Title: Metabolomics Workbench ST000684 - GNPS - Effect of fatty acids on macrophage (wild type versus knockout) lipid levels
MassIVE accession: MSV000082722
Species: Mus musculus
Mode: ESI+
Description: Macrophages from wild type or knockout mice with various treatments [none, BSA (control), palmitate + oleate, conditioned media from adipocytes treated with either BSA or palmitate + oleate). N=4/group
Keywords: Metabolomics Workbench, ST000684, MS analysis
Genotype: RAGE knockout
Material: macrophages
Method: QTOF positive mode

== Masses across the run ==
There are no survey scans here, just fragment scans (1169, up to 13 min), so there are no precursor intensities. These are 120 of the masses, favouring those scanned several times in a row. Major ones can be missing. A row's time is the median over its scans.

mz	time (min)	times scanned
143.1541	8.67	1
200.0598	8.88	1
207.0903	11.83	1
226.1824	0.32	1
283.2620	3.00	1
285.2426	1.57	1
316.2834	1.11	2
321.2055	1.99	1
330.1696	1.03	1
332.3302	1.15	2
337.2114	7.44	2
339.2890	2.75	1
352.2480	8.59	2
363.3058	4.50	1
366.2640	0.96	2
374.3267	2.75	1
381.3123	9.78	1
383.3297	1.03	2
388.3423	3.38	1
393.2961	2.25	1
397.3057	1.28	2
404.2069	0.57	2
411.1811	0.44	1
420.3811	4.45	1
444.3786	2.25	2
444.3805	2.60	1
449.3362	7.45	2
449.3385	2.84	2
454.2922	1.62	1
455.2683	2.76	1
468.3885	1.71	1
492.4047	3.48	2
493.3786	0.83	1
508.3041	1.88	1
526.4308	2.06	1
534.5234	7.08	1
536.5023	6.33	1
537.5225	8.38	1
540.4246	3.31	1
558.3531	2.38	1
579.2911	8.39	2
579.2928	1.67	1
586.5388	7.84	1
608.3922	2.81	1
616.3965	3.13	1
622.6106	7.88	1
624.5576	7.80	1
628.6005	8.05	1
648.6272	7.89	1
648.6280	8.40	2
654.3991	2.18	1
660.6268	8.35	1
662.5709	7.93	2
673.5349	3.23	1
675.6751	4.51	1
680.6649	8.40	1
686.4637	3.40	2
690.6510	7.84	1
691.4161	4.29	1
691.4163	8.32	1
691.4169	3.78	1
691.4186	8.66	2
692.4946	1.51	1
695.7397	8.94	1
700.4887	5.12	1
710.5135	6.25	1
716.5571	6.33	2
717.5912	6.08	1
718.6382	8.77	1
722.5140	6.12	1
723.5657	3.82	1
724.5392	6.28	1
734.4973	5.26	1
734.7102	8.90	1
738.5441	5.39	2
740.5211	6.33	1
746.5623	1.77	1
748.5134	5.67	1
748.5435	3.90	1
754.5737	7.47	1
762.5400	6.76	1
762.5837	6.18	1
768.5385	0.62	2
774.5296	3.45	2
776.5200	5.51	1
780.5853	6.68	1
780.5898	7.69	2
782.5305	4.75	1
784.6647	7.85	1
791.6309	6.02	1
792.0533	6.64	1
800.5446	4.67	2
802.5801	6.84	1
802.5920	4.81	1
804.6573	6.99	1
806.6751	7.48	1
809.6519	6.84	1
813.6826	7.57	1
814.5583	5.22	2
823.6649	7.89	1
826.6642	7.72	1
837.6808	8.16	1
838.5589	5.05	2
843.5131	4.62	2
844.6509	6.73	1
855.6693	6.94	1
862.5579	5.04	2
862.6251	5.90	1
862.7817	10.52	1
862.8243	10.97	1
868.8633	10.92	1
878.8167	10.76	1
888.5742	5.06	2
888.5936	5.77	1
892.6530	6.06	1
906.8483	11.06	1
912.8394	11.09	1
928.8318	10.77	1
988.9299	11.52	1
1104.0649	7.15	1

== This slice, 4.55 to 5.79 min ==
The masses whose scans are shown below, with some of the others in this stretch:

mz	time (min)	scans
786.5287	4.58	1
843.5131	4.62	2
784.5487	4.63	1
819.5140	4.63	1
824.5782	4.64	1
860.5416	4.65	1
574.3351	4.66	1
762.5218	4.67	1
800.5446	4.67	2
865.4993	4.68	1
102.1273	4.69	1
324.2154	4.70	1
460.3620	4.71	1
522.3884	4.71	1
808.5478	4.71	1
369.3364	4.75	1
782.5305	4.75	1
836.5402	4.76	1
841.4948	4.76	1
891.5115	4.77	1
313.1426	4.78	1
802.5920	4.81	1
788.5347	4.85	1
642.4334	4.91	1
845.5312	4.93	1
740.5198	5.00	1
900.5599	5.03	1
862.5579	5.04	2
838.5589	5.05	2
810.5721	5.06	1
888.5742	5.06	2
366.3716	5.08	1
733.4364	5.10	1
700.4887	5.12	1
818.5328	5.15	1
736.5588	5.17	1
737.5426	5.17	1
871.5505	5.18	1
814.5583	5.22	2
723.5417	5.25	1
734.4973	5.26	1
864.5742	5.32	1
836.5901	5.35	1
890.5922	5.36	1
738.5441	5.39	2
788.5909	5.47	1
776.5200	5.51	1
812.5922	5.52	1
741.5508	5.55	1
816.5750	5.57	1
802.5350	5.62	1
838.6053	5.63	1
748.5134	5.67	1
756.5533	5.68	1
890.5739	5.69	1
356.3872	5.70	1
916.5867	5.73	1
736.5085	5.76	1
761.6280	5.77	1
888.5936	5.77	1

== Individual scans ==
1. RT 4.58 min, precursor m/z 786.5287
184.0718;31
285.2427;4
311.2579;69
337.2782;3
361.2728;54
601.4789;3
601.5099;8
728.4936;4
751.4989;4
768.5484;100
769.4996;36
Composition C42H77NO10P+; not identified further.
Peak assignments:
769.4996 C42H74O10P+
361.2728 C23H37O3+
311.2579 C19H35O3+

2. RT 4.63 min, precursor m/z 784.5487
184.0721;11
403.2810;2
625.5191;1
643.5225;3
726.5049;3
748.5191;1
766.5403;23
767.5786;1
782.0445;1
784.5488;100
Best ion formula, uncertain: C43H79NO9P+. A better scan would help confirm this.
Peak assignments:
784.5488 C43H79NO9P+ precursor
766.5403 C43H77NO8P+
726.5049 C40H73NO8P+
643.5225 C41H72O3P+
184.0721 C5H15NO4P+

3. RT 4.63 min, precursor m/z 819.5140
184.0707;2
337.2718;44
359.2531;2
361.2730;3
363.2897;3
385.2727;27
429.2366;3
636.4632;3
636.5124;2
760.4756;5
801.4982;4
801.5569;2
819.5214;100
Best ion formula, uncertain: C46H76O10P+.
Peak assignments:
819.5214 C46H76O10P+ precursor
363.2897 C23H39O3+
361.2730 C23H37O3+
337.2718 C21H37O3+

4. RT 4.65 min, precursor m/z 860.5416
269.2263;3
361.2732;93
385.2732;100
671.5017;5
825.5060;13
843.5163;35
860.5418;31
Best ion formula, uncertain: C48H79NO10P+.
Peak assignments:
860.5418 C48H79NO10P+ precursor
843.5163 C48H76O10P+
825.5060 C48H74O9P+
385.2732 C25H37O3+
361.2732 C23H37O3+

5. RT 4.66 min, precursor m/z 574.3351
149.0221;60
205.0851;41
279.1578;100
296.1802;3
Best ion formula, uncertain: C32H48NO8+. This ion alone may not settle the call.
Peak assignments:
279.1578 C16H23O4+
205.0851 C12H13O3+
149.0221 C8H5O3+

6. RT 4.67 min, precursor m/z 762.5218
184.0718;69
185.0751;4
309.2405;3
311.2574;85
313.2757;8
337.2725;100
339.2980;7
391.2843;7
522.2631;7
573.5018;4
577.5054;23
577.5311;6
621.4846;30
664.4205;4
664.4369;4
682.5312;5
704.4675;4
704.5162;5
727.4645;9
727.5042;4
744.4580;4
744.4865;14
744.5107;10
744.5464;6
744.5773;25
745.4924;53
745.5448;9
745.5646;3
Best ion formula, uncertain: C40H77NO10P+. A better scan would help confirm this.
Peak assignments:
621.4846 C34H70O7P+
577.5311 C34H74O4P+
573.5018 C34H70O4P+
391.2843 C24H39O4+
337.2725 C21H37O3+
311.2574 C19H35O3+

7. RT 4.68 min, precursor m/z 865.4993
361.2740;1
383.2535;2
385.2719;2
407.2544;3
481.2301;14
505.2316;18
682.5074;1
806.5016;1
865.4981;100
Best ion formula, uncertain: C48H75NaO10P+.
Peak assignments:
865.4981 C48H75NaO10P+ precursor
481.2301 C23H39NaO7P+
361.2740 C23H37O3+

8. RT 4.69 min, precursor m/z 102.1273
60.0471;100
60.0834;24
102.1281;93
Best ion formula, uncertain: C6H16N+.

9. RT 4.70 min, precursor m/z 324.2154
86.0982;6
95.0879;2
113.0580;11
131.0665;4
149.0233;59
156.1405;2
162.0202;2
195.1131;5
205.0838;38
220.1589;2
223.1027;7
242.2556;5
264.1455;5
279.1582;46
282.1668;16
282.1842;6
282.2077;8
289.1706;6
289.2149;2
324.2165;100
Best ion formula, uncertain: C18H30NO4+. A better scan would help confirm this.
Peak assignments:
324.2165 C18H30NO4+ precursor
279.1582 C16H23O4+
149.0233 C8H5O3+

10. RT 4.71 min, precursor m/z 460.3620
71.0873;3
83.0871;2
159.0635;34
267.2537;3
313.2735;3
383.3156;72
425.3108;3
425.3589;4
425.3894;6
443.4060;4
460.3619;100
Best ion formula, uncertain: C25H50NO6+.
Peak assignments:
460.3619 C25H50NO6+ precursor
383.3156 C23H43O4+
313.2735 C19H37O3+

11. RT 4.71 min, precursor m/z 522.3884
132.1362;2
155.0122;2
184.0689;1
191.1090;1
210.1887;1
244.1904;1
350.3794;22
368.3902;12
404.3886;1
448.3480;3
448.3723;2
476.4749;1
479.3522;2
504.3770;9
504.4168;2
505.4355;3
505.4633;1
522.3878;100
A weak lead: LPE O-22:1, C27H56NO6P, [M+H]+. A better scan would help confirm this.
Peak assignments:
522.3878 C27H57NO6P+ precursor
368.3902 C24H50NO+
350.3794 C24H48N+

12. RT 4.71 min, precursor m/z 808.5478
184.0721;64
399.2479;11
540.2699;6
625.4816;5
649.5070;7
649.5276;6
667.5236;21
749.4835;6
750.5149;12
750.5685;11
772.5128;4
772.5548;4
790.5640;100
Best ion formula, uncertain: C45H79NO9P+.

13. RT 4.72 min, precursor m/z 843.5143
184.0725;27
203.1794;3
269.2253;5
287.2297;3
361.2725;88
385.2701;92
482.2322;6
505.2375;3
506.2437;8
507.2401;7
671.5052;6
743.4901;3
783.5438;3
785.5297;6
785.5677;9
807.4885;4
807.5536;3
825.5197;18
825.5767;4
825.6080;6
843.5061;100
Best ion formula, uncertain: C48H76O10P+.
Peak assignments:
843.5061 C48H76O10P+ precursor
507.2401 C30H35O7+
385.2701 C18H42O6P+
361.2725 C23H37O3+
269.2253 C20H29+

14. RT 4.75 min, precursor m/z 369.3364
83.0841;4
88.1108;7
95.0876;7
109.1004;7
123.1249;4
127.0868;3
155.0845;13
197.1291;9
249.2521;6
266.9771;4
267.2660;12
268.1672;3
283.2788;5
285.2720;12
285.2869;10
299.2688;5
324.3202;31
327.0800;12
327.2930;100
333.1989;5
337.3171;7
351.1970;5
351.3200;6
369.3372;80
Small ions: 155.0845 C12H11+, 109.1004 C8H13+. No formula scored well. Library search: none.

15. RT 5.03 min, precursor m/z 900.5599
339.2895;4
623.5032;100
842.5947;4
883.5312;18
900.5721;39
Level 3: PI 38:6 | C47H79O13P | [M+NH4]+.
Peak assignments:
883.5312 C47H80O13P+

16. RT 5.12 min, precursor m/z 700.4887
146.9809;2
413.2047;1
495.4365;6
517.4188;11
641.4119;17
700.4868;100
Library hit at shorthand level: PC 28:0 | C36H72NO8P | [M+Na]+.
Peak assignments:
700.4868 C36H72NNaO8P+ precursor
641.4119 C33H63NaO8P+
495.4365 C29H60NaO4+
413.2047 C19H35NaO6P+
146.9809 C2H5NaO4P+

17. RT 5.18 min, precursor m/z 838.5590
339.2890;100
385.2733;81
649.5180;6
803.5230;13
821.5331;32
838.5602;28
Best ion formula, uncertain: C46H81NO10P+.
Peak assignments:
838.5602 C46H81NO10P+ precursor
821.5331 C46H78O10P+
803.5230 C46H76O9P+
385.2733 C25H37O3+
339.2890 C21H39O3+

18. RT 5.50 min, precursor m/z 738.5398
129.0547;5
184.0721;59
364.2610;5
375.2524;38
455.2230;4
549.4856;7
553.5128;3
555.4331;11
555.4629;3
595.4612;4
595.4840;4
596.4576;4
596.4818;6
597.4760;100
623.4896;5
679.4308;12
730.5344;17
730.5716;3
Lipid: PC O-34:5 (C42H76NO7P, [M+H]+).
Peak assignments:
596.4818 C35H67NO4P+
549.4856 C35H65O4+
375.2524 C23H35O4+
184.0721 C5H15NO4P+
129.0547 C6H9O3+

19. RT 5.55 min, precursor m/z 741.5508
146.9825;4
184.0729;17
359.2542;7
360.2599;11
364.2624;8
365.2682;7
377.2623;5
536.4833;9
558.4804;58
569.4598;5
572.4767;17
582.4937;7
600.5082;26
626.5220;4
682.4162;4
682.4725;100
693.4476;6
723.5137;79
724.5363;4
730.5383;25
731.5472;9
Composition C39H79N2NaO7P+; not identified further. Class: Sphingolipids. A better scan would help confirm this.
Peak assignments:
626.5220 C35H74NNaO4P+
536.4833 C37H62NO+
146.9825 C2H5NaO4P+

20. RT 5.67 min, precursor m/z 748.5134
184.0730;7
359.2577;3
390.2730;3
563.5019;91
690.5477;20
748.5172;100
phosphatidylserine; PS 33:1; C39H74NO10P; [M+H]+. Sum composition; the individual chains are not resolved.
Peak assignments:
748.5172 C39H75NO10P+ precursor
563.5019 C36H67O4+

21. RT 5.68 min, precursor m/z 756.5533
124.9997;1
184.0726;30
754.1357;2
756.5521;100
Fragments are those of a phosphatidylcholine. Mass fits PC 34:3, C42H78NO8P, as [M+H]+. Sum composition; the individual chains are not resolved.
Peak assignments:
756.5521 C42H79NO8P+ precursor
184.0726 C5H15NO4P+
124.9997 C2H6O4P+

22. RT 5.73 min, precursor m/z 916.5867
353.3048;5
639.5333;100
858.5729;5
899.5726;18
Lipid: PI 39:5 (C48H83O13P, [M+NH4]+).
Peak assignments:
353.3048 C22H41O3+

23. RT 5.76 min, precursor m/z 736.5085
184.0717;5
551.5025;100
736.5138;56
Best ion formula, uncertain: C38H75NO10P+. A better scan would help confirm this.
Peak assignments:
736.5138 C38H75NO10P+ precursor
551.5025 C35H67O4+

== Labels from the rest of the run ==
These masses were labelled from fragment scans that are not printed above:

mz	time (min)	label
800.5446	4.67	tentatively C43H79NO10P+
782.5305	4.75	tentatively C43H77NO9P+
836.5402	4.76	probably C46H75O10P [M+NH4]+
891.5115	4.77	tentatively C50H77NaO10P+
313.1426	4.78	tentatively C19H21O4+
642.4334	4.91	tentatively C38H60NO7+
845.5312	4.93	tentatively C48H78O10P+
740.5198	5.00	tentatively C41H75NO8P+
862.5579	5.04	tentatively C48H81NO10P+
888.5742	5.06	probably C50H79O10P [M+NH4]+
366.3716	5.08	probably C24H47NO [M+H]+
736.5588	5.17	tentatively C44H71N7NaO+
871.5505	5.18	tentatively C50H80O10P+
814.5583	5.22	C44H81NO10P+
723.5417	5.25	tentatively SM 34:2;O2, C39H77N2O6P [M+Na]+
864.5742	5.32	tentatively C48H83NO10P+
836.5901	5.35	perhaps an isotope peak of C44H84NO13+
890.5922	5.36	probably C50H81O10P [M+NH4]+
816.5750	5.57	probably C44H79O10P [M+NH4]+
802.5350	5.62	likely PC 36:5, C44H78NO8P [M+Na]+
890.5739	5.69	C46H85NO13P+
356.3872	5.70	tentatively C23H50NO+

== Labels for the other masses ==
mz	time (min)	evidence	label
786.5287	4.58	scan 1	C42H77NO10P+
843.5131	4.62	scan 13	tentatively C48H76O10P+
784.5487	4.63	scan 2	tentatively C43H79NO9P+
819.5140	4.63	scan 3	tentatively C46H76O10P+
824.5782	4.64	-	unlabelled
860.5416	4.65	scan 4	tentatively C48H79NO10P+
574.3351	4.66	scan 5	tentatively C32H48NO8+
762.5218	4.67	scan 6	tentatively C40H77NO10P+
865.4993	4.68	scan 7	tentatively C48H75NaO10P+
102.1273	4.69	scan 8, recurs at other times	tentatively C6H16N+ (perhaps background, or a peak's tail)
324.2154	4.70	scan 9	tentatively C18H30NO4+
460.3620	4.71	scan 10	tentatively C25H50NO6+
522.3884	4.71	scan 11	tentatively LPE O-22:1, C27H56NO6P [M+H]+
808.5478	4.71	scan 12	tentatively C45H79NO9P+
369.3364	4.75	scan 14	unlabelled
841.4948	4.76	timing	probably [M+Na]+ of the molecule that gives 836.5402 (C46H75O10P)
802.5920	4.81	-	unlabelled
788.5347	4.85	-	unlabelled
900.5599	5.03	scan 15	PI 38:6, C47H79O13P [M+NH4]+
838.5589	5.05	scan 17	tentatively C46H81NO10P+
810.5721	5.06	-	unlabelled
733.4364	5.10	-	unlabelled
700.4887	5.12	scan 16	putatively PC 28:0, C36H72NO8P [M+Na]+
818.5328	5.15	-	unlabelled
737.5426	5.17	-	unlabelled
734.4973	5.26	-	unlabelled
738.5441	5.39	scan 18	PC O-34:5, C42H76NO7P [M+H]+
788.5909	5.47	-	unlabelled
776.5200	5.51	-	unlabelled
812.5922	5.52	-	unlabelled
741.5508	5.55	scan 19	probably C39H79N2NaO7P+
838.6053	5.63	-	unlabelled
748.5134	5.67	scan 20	PS 33:1, C39H74NO10P [M+H]+
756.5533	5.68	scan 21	PC 34:3, C42H78NO8P [M+H]+
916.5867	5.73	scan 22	PI 39:5, C48H83O13P [M+NH4]+
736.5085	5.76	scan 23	tentatively C38H75NO10P+
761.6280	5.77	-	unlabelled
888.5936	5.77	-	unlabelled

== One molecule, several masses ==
- At 4.76 min, 2 masses probably come from one molecule, C46H75O10P: 836.5402 [M+NH4]+ and 841.4948 [M+Na]+.